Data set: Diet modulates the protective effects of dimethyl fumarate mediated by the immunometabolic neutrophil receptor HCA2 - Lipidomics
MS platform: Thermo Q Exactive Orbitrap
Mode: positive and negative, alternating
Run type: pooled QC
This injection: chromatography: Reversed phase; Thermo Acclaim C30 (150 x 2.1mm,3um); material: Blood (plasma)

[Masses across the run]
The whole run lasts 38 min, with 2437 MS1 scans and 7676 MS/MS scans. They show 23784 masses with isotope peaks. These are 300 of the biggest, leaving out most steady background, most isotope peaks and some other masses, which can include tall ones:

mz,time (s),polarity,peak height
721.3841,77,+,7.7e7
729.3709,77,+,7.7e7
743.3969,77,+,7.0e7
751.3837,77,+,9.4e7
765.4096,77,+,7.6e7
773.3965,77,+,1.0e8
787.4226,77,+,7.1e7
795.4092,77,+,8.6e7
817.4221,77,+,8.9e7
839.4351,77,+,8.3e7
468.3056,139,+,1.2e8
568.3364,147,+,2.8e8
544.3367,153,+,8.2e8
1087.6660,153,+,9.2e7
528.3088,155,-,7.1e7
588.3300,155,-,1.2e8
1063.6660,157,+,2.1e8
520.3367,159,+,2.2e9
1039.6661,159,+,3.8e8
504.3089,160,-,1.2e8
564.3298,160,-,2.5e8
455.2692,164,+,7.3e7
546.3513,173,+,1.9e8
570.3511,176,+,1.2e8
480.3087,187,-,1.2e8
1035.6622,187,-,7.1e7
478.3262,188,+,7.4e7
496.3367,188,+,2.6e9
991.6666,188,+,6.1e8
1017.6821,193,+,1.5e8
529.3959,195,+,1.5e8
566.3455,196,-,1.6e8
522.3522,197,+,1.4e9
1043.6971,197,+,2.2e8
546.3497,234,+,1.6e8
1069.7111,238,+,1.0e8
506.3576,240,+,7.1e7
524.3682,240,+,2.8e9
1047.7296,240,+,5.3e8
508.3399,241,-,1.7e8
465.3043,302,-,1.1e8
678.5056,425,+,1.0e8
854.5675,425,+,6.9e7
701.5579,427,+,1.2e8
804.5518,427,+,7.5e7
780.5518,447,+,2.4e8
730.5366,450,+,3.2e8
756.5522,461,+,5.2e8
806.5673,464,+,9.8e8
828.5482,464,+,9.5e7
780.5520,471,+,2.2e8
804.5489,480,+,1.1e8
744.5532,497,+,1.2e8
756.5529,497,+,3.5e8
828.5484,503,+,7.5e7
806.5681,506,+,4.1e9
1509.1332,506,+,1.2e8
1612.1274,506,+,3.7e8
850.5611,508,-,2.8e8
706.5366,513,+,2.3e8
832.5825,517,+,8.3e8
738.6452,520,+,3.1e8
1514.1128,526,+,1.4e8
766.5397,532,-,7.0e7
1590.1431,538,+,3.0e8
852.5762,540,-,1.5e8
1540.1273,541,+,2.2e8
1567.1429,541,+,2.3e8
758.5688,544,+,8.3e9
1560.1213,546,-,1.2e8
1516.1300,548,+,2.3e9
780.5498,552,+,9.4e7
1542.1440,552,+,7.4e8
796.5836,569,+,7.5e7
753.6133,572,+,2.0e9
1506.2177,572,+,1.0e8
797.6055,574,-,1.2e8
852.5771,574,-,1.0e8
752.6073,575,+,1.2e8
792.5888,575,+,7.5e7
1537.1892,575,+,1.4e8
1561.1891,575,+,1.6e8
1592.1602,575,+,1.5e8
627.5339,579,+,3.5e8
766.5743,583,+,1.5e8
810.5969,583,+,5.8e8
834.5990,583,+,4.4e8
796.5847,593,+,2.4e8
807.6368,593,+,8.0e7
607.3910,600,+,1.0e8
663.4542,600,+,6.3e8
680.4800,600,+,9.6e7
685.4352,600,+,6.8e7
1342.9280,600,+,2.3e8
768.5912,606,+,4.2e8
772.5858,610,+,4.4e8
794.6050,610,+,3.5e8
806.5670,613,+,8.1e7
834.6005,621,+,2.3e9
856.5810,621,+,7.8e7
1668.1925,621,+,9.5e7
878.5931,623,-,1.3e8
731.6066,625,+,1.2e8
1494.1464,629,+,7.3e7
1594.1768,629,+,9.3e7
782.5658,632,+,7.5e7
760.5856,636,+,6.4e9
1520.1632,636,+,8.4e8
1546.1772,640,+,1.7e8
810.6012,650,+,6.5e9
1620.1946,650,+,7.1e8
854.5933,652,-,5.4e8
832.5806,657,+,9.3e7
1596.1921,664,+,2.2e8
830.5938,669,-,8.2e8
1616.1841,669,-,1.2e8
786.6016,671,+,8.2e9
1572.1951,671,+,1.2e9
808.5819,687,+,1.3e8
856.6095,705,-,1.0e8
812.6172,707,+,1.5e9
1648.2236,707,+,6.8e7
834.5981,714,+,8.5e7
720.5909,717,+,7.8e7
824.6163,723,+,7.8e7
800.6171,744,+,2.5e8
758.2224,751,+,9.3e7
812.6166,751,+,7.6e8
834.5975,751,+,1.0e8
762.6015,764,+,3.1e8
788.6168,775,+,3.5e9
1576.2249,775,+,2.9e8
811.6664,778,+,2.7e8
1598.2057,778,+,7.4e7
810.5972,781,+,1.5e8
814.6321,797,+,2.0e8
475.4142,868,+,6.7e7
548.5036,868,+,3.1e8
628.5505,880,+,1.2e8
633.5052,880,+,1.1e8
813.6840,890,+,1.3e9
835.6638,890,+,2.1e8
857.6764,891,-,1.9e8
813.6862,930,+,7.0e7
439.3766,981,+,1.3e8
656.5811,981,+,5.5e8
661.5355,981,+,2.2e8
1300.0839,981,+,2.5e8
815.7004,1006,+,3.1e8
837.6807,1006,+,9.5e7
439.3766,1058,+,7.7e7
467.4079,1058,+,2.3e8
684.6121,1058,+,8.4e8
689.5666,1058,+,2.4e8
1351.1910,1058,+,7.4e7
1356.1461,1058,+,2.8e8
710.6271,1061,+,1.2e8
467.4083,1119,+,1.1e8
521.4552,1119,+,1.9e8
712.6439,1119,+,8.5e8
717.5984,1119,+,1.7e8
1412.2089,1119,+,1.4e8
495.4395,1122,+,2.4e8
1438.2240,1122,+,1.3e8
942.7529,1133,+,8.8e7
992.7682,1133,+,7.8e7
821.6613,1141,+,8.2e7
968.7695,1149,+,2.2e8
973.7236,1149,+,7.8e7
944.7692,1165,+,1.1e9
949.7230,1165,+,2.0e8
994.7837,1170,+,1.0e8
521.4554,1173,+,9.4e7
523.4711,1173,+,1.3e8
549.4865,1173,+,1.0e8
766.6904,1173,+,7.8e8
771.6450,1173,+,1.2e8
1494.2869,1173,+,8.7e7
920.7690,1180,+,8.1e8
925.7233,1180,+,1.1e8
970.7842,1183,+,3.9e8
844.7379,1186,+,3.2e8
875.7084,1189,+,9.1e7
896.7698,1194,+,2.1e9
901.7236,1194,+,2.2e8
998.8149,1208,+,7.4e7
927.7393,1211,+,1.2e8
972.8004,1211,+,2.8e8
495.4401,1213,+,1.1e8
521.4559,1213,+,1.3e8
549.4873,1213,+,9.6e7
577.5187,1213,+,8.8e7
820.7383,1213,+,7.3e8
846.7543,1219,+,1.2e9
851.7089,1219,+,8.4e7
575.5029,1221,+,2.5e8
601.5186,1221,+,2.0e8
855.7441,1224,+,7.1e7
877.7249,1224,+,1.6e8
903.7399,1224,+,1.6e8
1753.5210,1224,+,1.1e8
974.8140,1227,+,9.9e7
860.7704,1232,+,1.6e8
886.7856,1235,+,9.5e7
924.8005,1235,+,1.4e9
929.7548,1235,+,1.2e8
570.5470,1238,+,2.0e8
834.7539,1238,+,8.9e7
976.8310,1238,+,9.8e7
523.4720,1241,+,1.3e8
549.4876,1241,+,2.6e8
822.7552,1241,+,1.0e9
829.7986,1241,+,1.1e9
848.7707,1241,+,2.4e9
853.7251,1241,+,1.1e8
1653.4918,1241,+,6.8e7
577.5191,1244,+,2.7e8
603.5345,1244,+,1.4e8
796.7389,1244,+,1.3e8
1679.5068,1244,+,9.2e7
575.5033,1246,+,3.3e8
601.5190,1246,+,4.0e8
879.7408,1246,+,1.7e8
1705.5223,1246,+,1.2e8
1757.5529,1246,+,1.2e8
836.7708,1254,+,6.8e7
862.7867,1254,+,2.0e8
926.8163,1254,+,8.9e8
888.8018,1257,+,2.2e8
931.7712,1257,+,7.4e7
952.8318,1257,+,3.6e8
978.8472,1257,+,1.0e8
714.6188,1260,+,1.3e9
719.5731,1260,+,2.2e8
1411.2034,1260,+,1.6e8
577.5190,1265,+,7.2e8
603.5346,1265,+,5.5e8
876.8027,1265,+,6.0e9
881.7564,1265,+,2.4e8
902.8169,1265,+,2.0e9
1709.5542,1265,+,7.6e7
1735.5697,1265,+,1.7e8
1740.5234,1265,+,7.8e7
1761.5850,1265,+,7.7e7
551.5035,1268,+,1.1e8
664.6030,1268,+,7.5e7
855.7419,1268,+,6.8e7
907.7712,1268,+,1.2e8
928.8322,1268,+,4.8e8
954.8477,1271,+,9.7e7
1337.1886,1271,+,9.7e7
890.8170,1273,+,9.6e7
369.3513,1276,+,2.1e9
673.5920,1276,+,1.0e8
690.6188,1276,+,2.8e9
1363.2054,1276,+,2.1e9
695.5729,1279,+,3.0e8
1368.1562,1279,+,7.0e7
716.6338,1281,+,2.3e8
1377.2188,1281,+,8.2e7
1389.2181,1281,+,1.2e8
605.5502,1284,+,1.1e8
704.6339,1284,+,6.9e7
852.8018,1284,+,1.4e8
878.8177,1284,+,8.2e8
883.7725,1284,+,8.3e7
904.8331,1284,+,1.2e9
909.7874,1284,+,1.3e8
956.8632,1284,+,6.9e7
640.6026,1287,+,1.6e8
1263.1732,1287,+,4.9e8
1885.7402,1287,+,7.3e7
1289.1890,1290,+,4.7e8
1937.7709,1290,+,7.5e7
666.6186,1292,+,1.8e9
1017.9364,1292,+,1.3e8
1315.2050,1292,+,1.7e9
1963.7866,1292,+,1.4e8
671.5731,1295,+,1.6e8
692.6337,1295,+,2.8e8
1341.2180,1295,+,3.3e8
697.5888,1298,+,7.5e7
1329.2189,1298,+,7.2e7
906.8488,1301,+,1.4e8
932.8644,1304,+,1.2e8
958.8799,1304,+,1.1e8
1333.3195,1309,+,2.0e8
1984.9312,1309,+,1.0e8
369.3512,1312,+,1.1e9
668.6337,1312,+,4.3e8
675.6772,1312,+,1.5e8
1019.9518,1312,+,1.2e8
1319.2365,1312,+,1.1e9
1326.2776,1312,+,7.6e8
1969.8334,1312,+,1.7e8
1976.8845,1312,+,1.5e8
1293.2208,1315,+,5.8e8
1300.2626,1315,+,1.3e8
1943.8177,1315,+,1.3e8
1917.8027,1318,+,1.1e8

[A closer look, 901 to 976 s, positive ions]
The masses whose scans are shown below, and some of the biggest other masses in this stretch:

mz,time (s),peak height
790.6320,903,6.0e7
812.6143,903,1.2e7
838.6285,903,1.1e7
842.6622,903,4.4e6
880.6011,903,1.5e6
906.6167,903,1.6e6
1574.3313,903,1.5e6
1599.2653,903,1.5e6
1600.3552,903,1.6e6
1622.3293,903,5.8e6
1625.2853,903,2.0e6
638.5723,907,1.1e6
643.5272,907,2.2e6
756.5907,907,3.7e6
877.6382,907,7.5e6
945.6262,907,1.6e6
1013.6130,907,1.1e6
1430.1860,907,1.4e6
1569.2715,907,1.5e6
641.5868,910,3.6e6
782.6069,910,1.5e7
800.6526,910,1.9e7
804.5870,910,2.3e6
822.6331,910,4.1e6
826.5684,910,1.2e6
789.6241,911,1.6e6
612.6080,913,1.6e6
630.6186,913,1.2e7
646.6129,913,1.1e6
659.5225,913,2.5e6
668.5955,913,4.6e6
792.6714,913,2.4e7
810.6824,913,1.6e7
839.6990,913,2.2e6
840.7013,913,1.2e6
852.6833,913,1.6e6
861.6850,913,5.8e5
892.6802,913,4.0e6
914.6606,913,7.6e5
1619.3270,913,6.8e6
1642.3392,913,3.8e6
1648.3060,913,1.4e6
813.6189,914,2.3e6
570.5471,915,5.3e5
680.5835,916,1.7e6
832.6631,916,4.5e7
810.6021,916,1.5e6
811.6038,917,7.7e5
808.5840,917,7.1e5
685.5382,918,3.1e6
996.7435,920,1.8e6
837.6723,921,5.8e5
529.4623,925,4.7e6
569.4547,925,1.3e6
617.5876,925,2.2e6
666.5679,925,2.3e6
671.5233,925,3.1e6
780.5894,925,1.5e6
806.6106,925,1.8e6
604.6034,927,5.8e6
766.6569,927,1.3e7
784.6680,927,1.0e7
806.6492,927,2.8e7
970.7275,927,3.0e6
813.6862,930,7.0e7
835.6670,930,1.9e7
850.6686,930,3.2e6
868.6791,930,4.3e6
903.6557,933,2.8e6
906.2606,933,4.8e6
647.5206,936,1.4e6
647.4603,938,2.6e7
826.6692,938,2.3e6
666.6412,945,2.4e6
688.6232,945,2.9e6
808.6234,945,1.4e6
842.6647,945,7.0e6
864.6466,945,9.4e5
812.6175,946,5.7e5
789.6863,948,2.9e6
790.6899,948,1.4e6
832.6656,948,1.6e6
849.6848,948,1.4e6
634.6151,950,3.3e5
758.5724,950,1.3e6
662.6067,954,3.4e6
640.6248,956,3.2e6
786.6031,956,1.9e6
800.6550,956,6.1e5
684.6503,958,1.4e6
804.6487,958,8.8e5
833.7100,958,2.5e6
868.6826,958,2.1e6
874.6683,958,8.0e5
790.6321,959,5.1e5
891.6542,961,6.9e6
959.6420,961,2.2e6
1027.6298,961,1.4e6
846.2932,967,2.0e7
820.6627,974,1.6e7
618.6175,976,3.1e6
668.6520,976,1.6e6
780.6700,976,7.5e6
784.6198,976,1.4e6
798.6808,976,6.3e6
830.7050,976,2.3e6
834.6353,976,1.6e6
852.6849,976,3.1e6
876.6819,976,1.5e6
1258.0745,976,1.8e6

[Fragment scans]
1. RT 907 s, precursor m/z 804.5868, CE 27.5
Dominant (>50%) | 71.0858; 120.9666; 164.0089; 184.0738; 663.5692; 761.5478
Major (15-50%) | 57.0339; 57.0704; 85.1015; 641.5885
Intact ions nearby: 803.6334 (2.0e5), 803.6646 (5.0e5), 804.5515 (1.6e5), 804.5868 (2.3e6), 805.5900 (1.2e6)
Best ion formula, uncertain: C45H84NNaO7P+. Likely class: Glycerophospholipids.
Peak formulas, by exact mass:
m/z 57.0339 C3H5O+
m/z 57.0704 C4H9+
m/z 71.0858 C5H11+
m/z 85.1015 C6H13+
m/z 164.0089 C2H8NNaO4P+
m/z 663.5692 C43H76NaO3+
m/z 761.5478 C43H79NaO7P+

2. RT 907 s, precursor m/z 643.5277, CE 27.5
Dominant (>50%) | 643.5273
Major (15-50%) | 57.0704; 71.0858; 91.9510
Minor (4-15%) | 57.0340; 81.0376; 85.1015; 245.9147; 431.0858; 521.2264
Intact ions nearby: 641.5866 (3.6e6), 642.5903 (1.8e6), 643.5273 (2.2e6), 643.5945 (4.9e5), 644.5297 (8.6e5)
Best ion formula, uncertain: C39H72NaO5+. This ion alone may not settle the call.
Peak formulas, by exact mass:
m/z 57.0340 C3H5O+
m/z 57.0704 C4H9+
m/z 71.0858 C5H11+
m/z 85.1015 C6H13+
m/z 643.5273 C39H72NaO5+ (precursor)

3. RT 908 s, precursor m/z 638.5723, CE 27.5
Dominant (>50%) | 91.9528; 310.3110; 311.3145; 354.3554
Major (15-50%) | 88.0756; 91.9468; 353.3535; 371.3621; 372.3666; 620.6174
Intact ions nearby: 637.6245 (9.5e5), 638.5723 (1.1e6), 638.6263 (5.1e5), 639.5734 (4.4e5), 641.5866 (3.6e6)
Best ion formula, uncertain: C39H76NO5+. A better scan would help confirm this. Much of the strong signal is not assigned to this ion.

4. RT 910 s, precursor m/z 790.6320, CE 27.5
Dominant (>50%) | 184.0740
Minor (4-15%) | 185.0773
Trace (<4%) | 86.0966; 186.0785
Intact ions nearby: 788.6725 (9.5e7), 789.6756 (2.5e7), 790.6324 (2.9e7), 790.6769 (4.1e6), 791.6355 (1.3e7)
Level 3: PC 36:0 | C44H88NO8P | [M+H]+.
Peak formulas, by exact mass:
m/z 184.0740 C5H15NO4P+

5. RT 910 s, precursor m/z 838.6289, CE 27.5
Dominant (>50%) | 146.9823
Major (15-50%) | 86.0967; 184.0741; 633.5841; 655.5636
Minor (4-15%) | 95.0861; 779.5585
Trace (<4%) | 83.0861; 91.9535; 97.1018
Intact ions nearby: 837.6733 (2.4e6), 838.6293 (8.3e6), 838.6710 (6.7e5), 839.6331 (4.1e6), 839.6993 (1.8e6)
Composition C46H90NNaO8P+; not identified further. Likely class: Glycerophospholipids. This ion alone may not settle the call.
Peak formulas, by exact mass:
m/z 86.0967 C5H12N+
m/z 95.0861 C7H11+
m/z 146.9823 C2H5NaO4P+
m/z 779.5585 C43H81NaO8P+

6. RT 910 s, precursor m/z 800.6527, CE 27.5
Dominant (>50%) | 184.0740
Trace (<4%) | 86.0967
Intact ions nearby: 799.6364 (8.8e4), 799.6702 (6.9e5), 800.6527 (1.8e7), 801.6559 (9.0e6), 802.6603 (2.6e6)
Probably PC O-38:2, C46H90NO7P, as [M+H]+.
Peak formulas, by exact mass:
m/z 184.0740 C5H15NO4P+

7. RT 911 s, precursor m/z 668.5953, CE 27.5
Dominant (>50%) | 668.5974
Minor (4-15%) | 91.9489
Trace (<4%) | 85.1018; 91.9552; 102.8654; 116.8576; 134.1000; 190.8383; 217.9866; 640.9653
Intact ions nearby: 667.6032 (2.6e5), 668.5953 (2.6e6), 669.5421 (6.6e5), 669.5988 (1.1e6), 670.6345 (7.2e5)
Reads as inorganic or metal-containing ion.

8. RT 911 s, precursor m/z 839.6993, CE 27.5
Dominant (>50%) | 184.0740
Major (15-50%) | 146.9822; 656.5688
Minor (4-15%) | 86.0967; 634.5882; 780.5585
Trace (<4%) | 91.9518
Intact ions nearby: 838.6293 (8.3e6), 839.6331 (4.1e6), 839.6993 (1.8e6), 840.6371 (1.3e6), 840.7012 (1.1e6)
Ion C49H96N2O6P+, likely [M+H]+ of C49H95N2O6P; structure open. The spectrum may be mixed.
Peak formulas, by exact mass:
m/z 86.0967 C5H12N+
m/z 184.0740 C5H15NO4P+
m/z 634.5882 C37H81NO4P+

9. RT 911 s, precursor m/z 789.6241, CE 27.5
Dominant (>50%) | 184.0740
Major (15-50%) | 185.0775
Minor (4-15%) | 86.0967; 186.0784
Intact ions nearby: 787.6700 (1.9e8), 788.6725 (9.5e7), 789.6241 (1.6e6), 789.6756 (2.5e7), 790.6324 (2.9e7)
Probably PC 36:1, C44H86NO8P, as [M+H]+. What was isolated is the M+1 isotope of that ion. The spectrum may be mixed.

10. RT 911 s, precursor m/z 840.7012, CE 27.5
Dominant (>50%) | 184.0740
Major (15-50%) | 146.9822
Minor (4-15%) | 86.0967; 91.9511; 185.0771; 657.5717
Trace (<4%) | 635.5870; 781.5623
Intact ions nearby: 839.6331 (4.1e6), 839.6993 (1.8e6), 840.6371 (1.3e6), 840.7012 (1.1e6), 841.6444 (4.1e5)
Probably SM 44:3;O2, C49H95N2O6P, as [M+H]+. What was isolated is the M+1 isotope of that ion. The spectrum may be mixed.

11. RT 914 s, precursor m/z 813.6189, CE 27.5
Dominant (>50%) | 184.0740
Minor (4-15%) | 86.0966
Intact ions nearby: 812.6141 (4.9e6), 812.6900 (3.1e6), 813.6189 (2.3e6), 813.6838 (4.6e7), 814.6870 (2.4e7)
[M+H]+ of PC 38:3, C46H86NO8P. What was isolated is the M+1 isotope of that ion. The spectrum may be mixed.

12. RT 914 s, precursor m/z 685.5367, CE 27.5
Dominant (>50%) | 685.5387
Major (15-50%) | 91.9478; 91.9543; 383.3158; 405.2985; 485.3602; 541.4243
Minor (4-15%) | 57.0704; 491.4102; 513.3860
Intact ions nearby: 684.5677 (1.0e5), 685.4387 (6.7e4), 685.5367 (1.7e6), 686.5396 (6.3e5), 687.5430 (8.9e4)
Composition C41H74NaO6+; not identified further. This ion alone may not settle the call.
Peak formulas, by exact mass:
m/z 57.0704 C4H9+
m/z 485.3602 C29H50NaO4+
m/z 541.4243 C33H58NaO4+
m/z 685.5387 C41H74NaO6+ (precursor)

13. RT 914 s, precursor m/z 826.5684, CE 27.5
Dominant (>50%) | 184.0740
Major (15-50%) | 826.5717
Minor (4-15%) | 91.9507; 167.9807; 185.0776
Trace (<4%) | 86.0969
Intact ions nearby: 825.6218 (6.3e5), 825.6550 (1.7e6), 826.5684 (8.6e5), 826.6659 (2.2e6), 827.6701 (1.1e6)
Elutes with scan 1, and the two masses fit one molecule, C45H84NO7P, as [M+Na]+ there and [M+2Na-H]+ here. Without that clue: Probably PC 36:1, C44H86NO8P, as [M+K]+. This ion alone may not settle the call. The spectrum may be mixed.

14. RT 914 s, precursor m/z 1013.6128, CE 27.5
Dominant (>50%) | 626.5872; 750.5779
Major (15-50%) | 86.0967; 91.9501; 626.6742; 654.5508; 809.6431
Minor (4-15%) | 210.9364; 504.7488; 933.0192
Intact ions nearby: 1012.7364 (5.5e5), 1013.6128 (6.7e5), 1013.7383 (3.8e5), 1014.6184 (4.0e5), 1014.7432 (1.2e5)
Small ions: 86.0967 C5H12N+. No confident formula. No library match.

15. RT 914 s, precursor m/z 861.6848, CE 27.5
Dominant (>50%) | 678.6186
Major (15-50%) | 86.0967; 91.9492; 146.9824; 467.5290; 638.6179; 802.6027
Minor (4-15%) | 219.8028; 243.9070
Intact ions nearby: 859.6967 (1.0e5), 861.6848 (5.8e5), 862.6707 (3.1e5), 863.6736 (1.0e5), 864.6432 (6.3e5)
Probably SM 44:3;O2, C49H95N2O6P, as [M+Na]+. This ion alone may not settle the call.
Peak formulas, by exact mass:
m/z 86.0967 C5H12N+
m/z 146.9824 C2H5NaO4P+
m/z 467.5290 C31H67N2+
m/z 638.6179 C42H81NNaO+

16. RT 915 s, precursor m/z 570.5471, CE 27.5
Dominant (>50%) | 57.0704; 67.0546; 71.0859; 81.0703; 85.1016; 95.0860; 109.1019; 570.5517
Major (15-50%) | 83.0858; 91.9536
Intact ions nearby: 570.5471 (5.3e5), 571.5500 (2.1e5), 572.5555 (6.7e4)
Tentative formulas, best first: C35H72NO4+, score 0.64. If C35H72NO4+: fragments: 109.1019 C8H13+, 95.0860 C7H11+, 85.1016 C6H13+, 83.0858 C6H11+, 81.0703 C6H9+, 71.0859 C5H11+, 67.0546 C5H7+, 57.0704 C4H9+. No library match.

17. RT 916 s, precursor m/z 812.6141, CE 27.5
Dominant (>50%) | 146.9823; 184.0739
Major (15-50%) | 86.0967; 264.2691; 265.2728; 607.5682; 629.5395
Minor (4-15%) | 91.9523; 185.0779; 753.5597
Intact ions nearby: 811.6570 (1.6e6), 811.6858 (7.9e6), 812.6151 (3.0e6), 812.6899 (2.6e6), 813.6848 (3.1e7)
Elutes with scan 4, and together they fit one molecule, C44H88NO8P, as [M+H]+ there and [M+Na]+ here. Going by this scan only: [M+H]+ of PC 38:3, C46H86NO8P. A better scan would help confirm this.
Peak formulas, by exact mass:
m/z 86.0967 C5H12N+
m/z 184.0739 C5H15NO4P+
m/z 264.2691 C18H34N+
m/z 607.5682 C39H75O4+

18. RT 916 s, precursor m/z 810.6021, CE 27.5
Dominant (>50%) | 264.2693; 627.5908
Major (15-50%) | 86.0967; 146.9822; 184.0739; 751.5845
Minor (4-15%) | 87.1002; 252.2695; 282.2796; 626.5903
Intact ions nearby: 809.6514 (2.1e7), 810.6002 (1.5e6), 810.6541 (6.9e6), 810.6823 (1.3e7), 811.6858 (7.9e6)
Ion C46H85NO8P+, likely [M+H]+ of C46H84NO8P; structure open. Likely class: Glycerophospholipids. The spectrum may be mixed.
Peak formulas, by exact mass:
m/z 86.0967 C5H12N+
m/z 184.0739 C5H15NO4P+
m/z 252.2695 C17H34N+
m/z 264.2693 C18H34N+
m/z 282.2796 C18H36NO+
m/z 626.5903 C42H76NO2+
Chance of each structure for C46H84NO8P [M+H]+:
CCCCCC=CCC=CCC=CCC=CCCCCCC(=O)OC(COC(=O)CCCCCCCCCCCCCCCCC)COP(=O)(O)OCCNC: 0.05
CCCCCC=CCC=CCC=CCC=CCCCC(=O)OC(COC(=O)CCCCCCCCCCCCCCCCCCC)COP(=O)(O)OCCNC: 0.04
none of these: 0.91

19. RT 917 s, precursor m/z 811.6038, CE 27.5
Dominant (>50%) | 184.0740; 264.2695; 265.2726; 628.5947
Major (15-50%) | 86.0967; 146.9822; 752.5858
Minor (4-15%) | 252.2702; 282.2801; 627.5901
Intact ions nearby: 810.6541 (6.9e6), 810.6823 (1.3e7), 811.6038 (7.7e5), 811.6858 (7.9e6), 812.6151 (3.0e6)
Probably PC 38:4, C46H84NO8P, as [M+H]+. What was isolated is the M+1 isotope of that ion. The spectrum may be mixed.

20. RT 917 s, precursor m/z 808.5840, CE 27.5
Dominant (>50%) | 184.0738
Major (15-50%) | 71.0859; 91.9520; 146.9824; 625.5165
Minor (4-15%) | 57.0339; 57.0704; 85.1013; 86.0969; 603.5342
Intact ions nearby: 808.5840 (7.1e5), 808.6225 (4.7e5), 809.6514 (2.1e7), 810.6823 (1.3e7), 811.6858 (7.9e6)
Small ions: 86.0969 C5H12N+, 85.1013 C6H13+, 71.0859 C5H11+, 57.0704 C4H9+, 57.0339 C3H5O+. No confident formula. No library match.

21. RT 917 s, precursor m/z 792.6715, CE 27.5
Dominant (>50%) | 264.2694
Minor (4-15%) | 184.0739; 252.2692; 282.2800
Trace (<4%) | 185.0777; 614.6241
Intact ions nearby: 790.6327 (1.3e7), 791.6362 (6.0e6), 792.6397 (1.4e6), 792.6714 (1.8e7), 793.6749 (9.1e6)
Probably HexCer 42:2;O2, C48H91NO8, as [M+H-H2O]+.
Peak formulas, by exact mass:
m/z 252.2692 C17H34N+
m/z 264.2694 C18H34N+
m/z 282.2800 C18H36NO+

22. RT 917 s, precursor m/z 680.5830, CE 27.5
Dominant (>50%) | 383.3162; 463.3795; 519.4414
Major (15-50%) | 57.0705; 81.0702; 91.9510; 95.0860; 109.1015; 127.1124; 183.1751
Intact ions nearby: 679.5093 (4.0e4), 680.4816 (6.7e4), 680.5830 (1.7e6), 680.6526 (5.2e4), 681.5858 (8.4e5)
[M+NH4]+ of TG 38:2, C41H74O6 (rule-based lipid annotation).
Peak formulas, by exact mass:
m/z 57.0705 C4H9+
m/z 81.0702 C6H9+
m/z 95.0860 C7H11+
m/z 109.1015 C8H13+
m/z 127.1124 C8H15O+
m/z 183.1751 C12H23O+
m/z 383.3162 C23H43O4+
m/z 463.3795 C29H51O4+
m/z 519.4414 C33H59O4+

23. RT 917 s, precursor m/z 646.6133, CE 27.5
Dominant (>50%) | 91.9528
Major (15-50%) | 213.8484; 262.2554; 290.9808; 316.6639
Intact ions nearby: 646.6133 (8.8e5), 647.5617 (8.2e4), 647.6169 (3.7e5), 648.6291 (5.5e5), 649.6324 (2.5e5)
Best ion formula, uncertain: C42H80NO3+. Much of the strong signal is not assigned to this ion.

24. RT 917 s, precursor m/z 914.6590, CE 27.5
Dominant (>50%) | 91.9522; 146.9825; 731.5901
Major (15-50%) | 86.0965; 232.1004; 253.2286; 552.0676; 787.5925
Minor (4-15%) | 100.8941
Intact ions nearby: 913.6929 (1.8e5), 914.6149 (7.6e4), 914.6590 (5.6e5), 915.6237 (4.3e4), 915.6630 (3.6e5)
Tentatively the lipid PC 44:5 (C52H94NO8P, [M+Na]+). This ion alone may not settle the call.
Peak formulas, by exact mass:
m/z 86.0965 C5H12N+
m/z 146.9825 C2H5NaO4P+

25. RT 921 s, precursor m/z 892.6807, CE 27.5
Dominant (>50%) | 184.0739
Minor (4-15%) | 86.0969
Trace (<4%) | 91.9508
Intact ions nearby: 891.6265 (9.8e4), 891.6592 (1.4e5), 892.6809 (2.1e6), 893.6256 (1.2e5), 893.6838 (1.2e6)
Appears at about the same time as scan 24, and the two masses fit one molecule, C52H94NO8P, as [M+Na]+ there and [M+H]+ here. Fragments are those of a phosphatidylcholine. Mass fits PC 44:5, C52H94NO8P, as [M+H]+. Only the total of carbons and double bonds is known.
Peak formulas, by exact mass:
m/z 86.0969 C5H12N+
m/z 184.0739 C5H15NO4P+

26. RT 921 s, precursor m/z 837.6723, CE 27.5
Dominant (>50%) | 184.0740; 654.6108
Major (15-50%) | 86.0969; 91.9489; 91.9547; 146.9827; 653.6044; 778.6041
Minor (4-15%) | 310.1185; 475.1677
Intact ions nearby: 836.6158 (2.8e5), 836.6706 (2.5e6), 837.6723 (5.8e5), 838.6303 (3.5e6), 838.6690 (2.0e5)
Tentatively the lipid SM 42:2;O2 (C47H93N2O6P, [M+Na]+). What was isolated is the M+2 isotope of that ion.

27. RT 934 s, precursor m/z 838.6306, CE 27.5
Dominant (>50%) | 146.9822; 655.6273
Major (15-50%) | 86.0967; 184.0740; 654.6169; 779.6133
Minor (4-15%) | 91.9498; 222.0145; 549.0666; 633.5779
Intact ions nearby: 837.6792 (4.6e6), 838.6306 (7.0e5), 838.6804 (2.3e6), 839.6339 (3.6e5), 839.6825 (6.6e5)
[M+Na]+ of PC 38:1, C46H90NO8P. This ion alone may not settle the call.
Peak formulas, by exact mass:
m/z 86.0967 C5H12N+
m/z 146.9822 C2H5NaO4P+
m/z 222.0145 C4H10NNaO6P+

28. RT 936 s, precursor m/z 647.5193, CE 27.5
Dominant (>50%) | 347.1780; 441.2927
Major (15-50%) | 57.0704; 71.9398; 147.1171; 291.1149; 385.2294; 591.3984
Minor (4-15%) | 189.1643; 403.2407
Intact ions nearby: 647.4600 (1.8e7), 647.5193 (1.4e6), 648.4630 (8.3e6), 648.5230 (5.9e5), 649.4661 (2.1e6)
Composition C38H72NaO6+; not identified further. This ion alone may not settle the call. The spectrum may be mixed.

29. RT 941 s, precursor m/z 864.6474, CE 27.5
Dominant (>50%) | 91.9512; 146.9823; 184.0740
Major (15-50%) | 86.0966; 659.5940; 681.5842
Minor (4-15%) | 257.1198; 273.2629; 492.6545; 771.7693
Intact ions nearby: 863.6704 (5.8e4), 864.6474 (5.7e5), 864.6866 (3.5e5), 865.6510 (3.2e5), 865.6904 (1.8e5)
Composition C48H92NNaO8P+; not identified further. This ion alone may not settle the call.
Peak formulas, by exact mass:
m/z 86.0966 C5H12N+
m/z 146.9823 C2H5NaO4P+
m/z 257.1198 C16H17O3+

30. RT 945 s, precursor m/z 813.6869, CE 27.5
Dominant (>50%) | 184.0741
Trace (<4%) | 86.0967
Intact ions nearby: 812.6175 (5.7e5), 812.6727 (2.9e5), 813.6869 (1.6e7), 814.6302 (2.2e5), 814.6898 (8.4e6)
Ion C47H94N2O6P+, likely [M+H]+ of C47H93N2O6P; structure open.
Peak formulas, by exact mass:
m/z 184.0741 C5H15NO4P+

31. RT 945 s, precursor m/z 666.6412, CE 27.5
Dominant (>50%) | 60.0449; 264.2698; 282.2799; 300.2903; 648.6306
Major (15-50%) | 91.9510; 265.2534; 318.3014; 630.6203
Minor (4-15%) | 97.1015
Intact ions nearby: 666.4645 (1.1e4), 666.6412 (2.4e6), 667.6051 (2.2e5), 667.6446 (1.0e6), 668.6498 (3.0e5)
Ion C42H84NO4+, likely [M+H]+ of C42H83NO4; structure open. Likely class: Sphingolipids.
Peak formulas, by exact mass:
m/z 60.0449 C2H6NO+
m/z 97.1015 C7H13+
m/z 264.2698 C18H34N+
m/z 265.2534 C18H33O+
m/z 282.2799 C18H36NO+
m/z 300.2903 C18H38NO2+
m/z 318.3014 C18H40NO3+
m/z 630.6203 C42H80NO2+
m/z 648.6306 C42H82NO3+

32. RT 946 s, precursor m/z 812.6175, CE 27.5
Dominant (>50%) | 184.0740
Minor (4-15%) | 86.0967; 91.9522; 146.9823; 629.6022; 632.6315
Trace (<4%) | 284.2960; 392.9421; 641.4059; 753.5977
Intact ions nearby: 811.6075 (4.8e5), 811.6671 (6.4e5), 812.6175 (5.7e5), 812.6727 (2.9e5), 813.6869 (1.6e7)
Ion C46H87NO8P+, likely [M+H]+ of C46H86NO8P; structure open.
Peak formulas, by exact mass:
m/z 86.0967 C5H12N+
m/z 184.0740 C5H15NO4P+
m/z 629.6022 C39H82O3P+

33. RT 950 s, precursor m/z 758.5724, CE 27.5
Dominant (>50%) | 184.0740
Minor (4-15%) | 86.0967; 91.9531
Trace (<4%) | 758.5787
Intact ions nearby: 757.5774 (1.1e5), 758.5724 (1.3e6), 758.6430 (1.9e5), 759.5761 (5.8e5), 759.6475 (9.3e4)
Lipid: PC 34:2 (C42H80NO8P, [M+H]+).
Peak formulas, by exact mass:
m/z 86.0967 C5H12N+
m/z 184.0740 C5H15NO4P+
m/z 758.5787 C42H81NO8P+ (precursor)

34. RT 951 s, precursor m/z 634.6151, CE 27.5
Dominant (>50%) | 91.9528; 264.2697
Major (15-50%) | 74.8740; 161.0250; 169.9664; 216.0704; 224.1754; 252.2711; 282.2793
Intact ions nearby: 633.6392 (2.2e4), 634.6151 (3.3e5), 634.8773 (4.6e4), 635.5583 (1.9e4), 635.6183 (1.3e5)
Cer 18:1;O2/23:1, C41H79NO3, [M+H]+; ceramide by its class-specific fragments. Double-bond positions are not determined.
Peak formulas, by exact mass:
m/z 252.2711 C17H34N+
m/z 264.2697 C18H34N+
m/z 282.2793 C18H36NO+

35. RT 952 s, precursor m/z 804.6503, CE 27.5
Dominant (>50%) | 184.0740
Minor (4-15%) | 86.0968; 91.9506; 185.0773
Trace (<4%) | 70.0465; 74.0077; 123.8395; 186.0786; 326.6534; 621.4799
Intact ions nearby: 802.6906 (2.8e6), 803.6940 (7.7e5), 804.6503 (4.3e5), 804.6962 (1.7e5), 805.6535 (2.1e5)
Level 3: PC 37:0 | C45H90NO8P | [M+H]+.
Peak formulas, by exact mass:
m/z 86.0968 C5H12N+
m/z 184.0740 C5H15NO4P+

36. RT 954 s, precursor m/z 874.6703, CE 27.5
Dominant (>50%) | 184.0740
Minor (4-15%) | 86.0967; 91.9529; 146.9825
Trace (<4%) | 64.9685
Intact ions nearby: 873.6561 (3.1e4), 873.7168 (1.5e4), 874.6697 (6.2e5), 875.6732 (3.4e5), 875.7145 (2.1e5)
[M+H]+ of PC O-44:7, C52H92NO7P.
Peak formulas, by exact mass:
m/z 86.0967 C5H12N+
m/z 184.0740 C5H15NO4P+

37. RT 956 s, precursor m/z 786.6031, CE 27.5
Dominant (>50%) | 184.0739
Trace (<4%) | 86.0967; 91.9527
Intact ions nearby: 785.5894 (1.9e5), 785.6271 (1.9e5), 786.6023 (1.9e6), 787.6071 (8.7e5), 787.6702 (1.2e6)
Lipid: PC 36:2 (C44H84NO8P, [M+H]+). Sum composition; the individual chains are not resolved.
Peak formulas, by exact mass:
m/z 184.0739 C5H15NO4P+

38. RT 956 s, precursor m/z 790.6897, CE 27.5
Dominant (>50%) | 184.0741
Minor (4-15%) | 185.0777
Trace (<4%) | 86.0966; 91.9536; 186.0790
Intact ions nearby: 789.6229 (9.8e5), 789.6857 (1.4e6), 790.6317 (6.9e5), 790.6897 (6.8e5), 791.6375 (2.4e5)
Probably SM 40:0;O2, C45H93N2O6P, as [M+H]+. What was isolated is the M+1 isotope of that ion. The spectrum may be mixed.

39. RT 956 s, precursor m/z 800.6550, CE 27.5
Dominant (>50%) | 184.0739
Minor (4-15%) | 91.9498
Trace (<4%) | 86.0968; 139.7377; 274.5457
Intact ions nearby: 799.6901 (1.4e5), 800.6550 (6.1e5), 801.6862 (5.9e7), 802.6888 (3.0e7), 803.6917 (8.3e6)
Probably PC O-38:2, C46H90NO7P, as [M+H]+.
Peak formulas, by exact mass:
m/z 184.0739 C5H15NO4P+

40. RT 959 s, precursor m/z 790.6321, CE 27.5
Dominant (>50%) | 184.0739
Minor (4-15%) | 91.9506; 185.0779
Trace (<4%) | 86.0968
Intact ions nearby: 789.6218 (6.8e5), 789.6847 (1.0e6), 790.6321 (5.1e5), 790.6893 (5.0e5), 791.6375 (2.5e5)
phosphatidylcholine; PC 36:0; C44H88NO8P; [M+H]+. Sum composition; the individual chains are not resolved.
Peak formulas, by exact mass:
m/z 184.0739 C5H15NO4P+

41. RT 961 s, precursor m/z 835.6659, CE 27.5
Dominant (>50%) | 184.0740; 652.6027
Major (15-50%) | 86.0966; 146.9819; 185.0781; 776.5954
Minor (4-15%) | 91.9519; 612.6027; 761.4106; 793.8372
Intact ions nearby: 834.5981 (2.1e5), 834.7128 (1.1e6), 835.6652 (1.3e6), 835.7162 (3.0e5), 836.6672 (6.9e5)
This mass peaks at the same time as that of scan 30, and the two masses fit one molecule, C47H93N2O6P, as [M+H]+ there and [M+Na]+ here. The ion is then C47H93N2NaO6P+.
Peak formulas, by exact mass:
m/z 86.0966 C5H12N+
m/z 612.6027 C40H79NNaO+
m/z 776.5954 C44H84NNaO6P+

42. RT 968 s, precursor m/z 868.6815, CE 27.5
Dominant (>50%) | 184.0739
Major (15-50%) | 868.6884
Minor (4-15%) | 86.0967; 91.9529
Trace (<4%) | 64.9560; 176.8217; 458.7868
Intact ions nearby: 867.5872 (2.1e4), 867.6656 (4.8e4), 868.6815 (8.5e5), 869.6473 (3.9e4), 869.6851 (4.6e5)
[M+H]+ of PC 42:3, C50H94NO8P (rule-based lipid annotation). Only the total of carbons and double bonds is known.
Peak formulas, by exact mass:
m/z 86.0967 C5H12N+
m/z 184.0739 C5H15NO4P+
m/z 868.6884 C50H95NO8P+ (precursor)

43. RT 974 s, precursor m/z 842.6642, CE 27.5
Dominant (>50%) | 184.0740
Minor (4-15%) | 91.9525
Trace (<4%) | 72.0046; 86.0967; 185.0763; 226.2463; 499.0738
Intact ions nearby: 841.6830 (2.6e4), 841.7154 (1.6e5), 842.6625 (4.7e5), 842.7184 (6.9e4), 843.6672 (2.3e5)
Lipid: PC 40:2 (C48H92NO8P, [M+H]+). Only the total of carbons and double bonds is known.
Peak formulas, by exact mass:
m/z 184.0740 C5H15NO4P+

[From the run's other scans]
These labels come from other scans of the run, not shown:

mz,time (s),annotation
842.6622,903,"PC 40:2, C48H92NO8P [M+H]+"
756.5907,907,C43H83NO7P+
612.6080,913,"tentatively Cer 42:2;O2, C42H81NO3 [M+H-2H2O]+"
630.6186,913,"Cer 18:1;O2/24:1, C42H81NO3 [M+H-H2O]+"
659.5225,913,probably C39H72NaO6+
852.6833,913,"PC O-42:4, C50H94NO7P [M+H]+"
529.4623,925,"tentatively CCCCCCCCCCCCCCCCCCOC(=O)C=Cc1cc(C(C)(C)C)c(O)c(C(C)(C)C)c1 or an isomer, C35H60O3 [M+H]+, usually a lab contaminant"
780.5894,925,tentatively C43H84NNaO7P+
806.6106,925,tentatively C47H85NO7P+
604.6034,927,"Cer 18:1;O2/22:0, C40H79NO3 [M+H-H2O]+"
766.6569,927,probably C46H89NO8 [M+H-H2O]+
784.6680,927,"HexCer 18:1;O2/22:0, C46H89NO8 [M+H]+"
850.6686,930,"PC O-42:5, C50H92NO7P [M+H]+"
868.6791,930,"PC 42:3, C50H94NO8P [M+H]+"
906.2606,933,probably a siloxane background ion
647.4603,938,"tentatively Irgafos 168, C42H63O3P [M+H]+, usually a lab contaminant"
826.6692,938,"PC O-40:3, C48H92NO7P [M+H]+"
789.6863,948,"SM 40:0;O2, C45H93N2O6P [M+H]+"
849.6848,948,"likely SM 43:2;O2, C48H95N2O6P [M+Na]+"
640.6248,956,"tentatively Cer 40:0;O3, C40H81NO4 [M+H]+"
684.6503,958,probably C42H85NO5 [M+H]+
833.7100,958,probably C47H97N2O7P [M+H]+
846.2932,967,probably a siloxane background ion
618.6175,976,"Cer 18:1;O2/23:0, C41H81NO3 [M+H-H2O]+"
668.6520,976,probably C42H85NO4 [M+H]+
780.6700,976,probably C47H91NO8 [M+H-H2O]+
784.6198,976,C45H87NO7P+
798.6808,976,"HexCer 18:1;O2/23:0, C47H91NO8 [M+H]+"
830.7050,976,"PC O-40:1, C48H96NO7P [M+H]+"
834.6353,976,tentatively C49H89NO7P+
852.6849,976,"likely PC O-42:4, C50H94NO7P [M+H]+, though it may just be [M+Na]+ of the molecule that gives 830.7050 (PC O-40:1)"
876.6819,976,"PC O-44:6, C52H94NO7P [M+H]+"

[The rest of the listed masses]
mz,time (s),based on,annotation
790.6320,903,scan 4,"PC 36:0, C44H88NO8P [M+H]+"
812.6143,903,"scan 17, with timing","likely PC 38:3, C46H86NO8P [M+H]+, though it may just be [M+Na]+ of the molecule that gives 790.6320 (PC 36:0)"
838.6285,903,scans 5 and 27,"likely PC 38:1, C46H90NO8P [M+Na]+"
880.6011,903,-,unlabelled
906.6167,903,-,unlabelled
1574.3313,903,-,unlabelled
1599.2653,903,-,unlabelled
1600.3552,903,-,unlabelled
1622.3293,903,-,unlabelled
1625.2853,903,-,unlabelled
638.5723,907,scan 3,tentatively C39H76NO5+ (the spectrum may be mixed)
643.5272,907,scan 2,tentatively C39H72NaO5+
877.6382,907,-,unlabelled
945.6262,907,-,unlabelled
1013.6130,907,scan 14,unlabelled
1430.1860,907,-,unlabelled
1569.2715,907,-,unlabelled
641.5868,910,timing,probably an in-source fragment of the molecule that gives 804.5870 (tentatively C45H84NO7P)
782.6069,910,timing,probably [M+H]+ of the molecule that gives 804.5870 (tentatively C45H84NO7P)
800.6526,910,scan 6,"likely PC O-38:2, C46H90NO7P [M+H]+"
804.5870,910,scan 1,"tentatively C45H84NNaO7P+, which with 782.6069 and 641.5868 fits [M+Na]+ of C45H84NO7P"
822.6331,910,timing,probably [M+Na]+ of the molecule that gives 800.6526 (likely PC O-38:2)
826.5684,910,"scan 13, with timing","likely PC 36:1, C44H86NO8P [M+K]+ (the spectrum may be mixed), though it may just be [M+2Na-H]+ of the molecule that gives 804.5870 (tentatively C45H84NO7P)"
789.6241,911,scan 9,perhaps an isotope peak of C44H87NO8P+
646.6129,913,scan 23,tentatively C42H80NO3+ (the spectrum may be mixed)
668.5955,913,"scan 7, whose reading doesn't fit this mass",unlabelled
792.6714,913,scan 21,"likely HexCer 42:2;O2, C48H91NO8 [M+H-H2O]+"
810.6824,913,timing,probably [M+H]+ of the molecule that gives 792.6714 (likely HexCer 42:2;O2)
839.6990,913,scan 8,probably C49H95N2O6P [M+H]+ (the spectrum may be mixed)
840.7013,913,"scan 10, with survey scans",probably an isotope peak of 839.6990
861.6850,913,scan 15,"likely SM 44:3;O2, C49H95N2O6P [M+Na]+"
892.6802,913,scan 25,"PC 44:5, C52H94NO8P [M+H]+"
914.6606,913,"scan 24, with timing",probably [M+Na]+ of the molecule that gives 892.6802 (PC 44:5)
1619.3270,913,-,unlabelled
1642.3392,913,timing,probably [2M+Na]+ of the molecule that gives 792.6714 (likely HexCer 42:2;O2)
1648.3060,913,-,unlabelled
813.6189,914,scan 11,perhaps an isotope peak of C46H87NO8P+
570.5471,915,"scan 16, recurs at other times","unlabelled (perhaps background, or a peak's tail)"
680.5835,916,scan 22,"TG 38:2, C41H74O6 [M+NH4]+"
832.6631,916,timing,probably [M+Na]+ of the molecule that gives 792.6714 (likely HexCer 42:2;O2)
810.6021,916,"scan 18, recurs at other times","probably C46H84NO8P [M+H]+ (the spectrum may be mixed) (perhaps background, or a peak's tail)"
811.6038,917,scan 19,perhaps an isotope peak of C46H85NO8P+
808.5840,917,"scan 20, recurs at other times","unlabelled (perhaps background, or a peak's tail)"
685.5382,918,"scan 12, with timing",probably [M+Na]+ of the molecule that gives 680.5835 (TG 38:2)
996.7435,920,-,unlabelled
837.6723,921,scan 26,perhaps an isotope peak of C47H93N2NaO6P+
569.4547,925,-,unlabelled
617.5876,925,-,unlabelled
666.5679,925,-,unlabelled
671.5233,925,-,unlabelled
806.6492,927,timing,probably [M+Na]+ of the molecule that gives 784.6680 (HexCer 18:1;O2/22:0)
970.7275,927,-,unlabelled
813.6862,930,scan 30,probably C47H93N2O6P [M+H]+
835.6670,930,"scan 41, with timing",probably [M+Na]+ of the molecule that gives 813.6862 (C47H93N2O6P)
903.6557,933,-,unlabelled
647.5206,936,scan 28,probably C38H72NaO6+ (the spectrum may be mixed)
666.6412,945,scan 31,probably C42H83NO4 [M+H]+
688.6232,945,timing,probably [M+Na]+ of the molecule that gives 666.6412 (C42H83NO4)
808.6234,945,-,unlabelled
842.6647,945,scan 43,"PC 40:2, C48H92NO8P [M+H]+"
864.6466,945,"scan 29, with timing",probably [M+Na]+ of the molecule that gives 842.6647 (PC 40:2)
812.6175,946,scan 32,probably C46H86NO8P [M+H]+
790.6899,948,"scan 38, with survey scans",probably an isotope peak of 789.6863
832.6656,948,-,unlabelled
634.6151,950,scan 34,"Cer 18:1;O2/23:1, C41H79NO3 [M+H]+"
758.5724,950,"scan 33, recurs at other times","PC 34:2, C42H80NO8P [M+H]+ (perhaps background, or a peak's tail)"
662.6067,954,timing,probably [M+Na]+ of the molecule that gives 640.6248 (tentatively Cer 40:0;O3)
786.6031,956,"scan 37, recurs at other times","PC 36:2, C44H84NO8P [M+H]+ (perhaps background, or a peak's tail)"
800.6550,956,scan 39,"likely PC O-38:2, C46H90NO7P [M+H]+"
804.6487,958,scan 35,"PC 37:0, C45H90NO8P [M+H]+"
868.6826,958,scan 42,"PC 42:3, C50H94NO8P [M+H]+"
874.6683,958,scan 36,"PC O-44:7, C52H92NO7P [M+H]+"
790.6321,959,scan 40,"PC 36:0, C44H88NO8P [M+H]+"
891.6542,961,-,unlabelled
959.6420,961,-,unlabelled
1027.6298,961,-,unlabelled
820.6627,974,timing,probably [M+Na]+ of the molecule that gives 798.6808 (HexCer 18:1;O2/23:0)
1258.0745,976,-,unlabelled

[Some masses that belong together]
- At 910 s, 2 masses probably come from one molecule, likely PC O-38:2 (C46H90NO7P): 800.6526 [M+H]+ and 822.6331 [M+Na]+.
- At 910 s, 3 masses probably come from one molecule, C45H84NO7P: 804.5870 [M+Na]+, 782.6069 [M+H]+ and 641.5868 fragment.
- At 913 s, 2 masses probably come from one molecule, PC 44:5 (C52H94NO8P): 892.6802 [M+H]+ and 914.6606 [M+Na]+.
- At 913 s, 4 masses probably come from one molecule, likely HexCer 42:2;O2 (C48H91NO8): 792.6714 [M+H-H2O]+, 810.6824 [M+H]+, 832.6631 [M+Na]+ and 1642.3392 [2M+Na]+.
- At 916 s, 2 masses probably come from one molecule, TG 38:2 (C41H74O6): 680.5835 [M+NH4]+ and 685.5382 [M+Na]+.
- At 927 s, 2 masses probably come from one molecule, HexCer 18:1;O2/22:0 (C46H89NO8): 784.6680 [M+H]+ and 806.6492 [M+Na]+.
- At 930 s, 2 masses probably come from one molecule, C47H93N2O6P: 813.6862 [M+H]+ and 835.6670 [M+Na]+.
- At 945 s, 2 masses probably come from one molecule, PC 40:2 (C48H92NO8P): 842.6647 [M+H]+ and 864.6466 [M+Na]+.
- At 945 s, 2 masses probably come from one molecule, C42H83NO4: 666.6412 [M+H]+ and 688.6232 [M+Na]+.
- At 956 s, 2 masses probably come from one molecule, tentatively Cer 40:0;O3 (C40H81NO4): 640.6248 [M+H]+ and 662.6067 [M+Na]+.
- At 976 s, 2 masses probably come from one molecule, HexCer 18:1;O2/23:0 (C47H91NO8): 798.6808 [M+H]+ and 820.6627 [M+Na]+.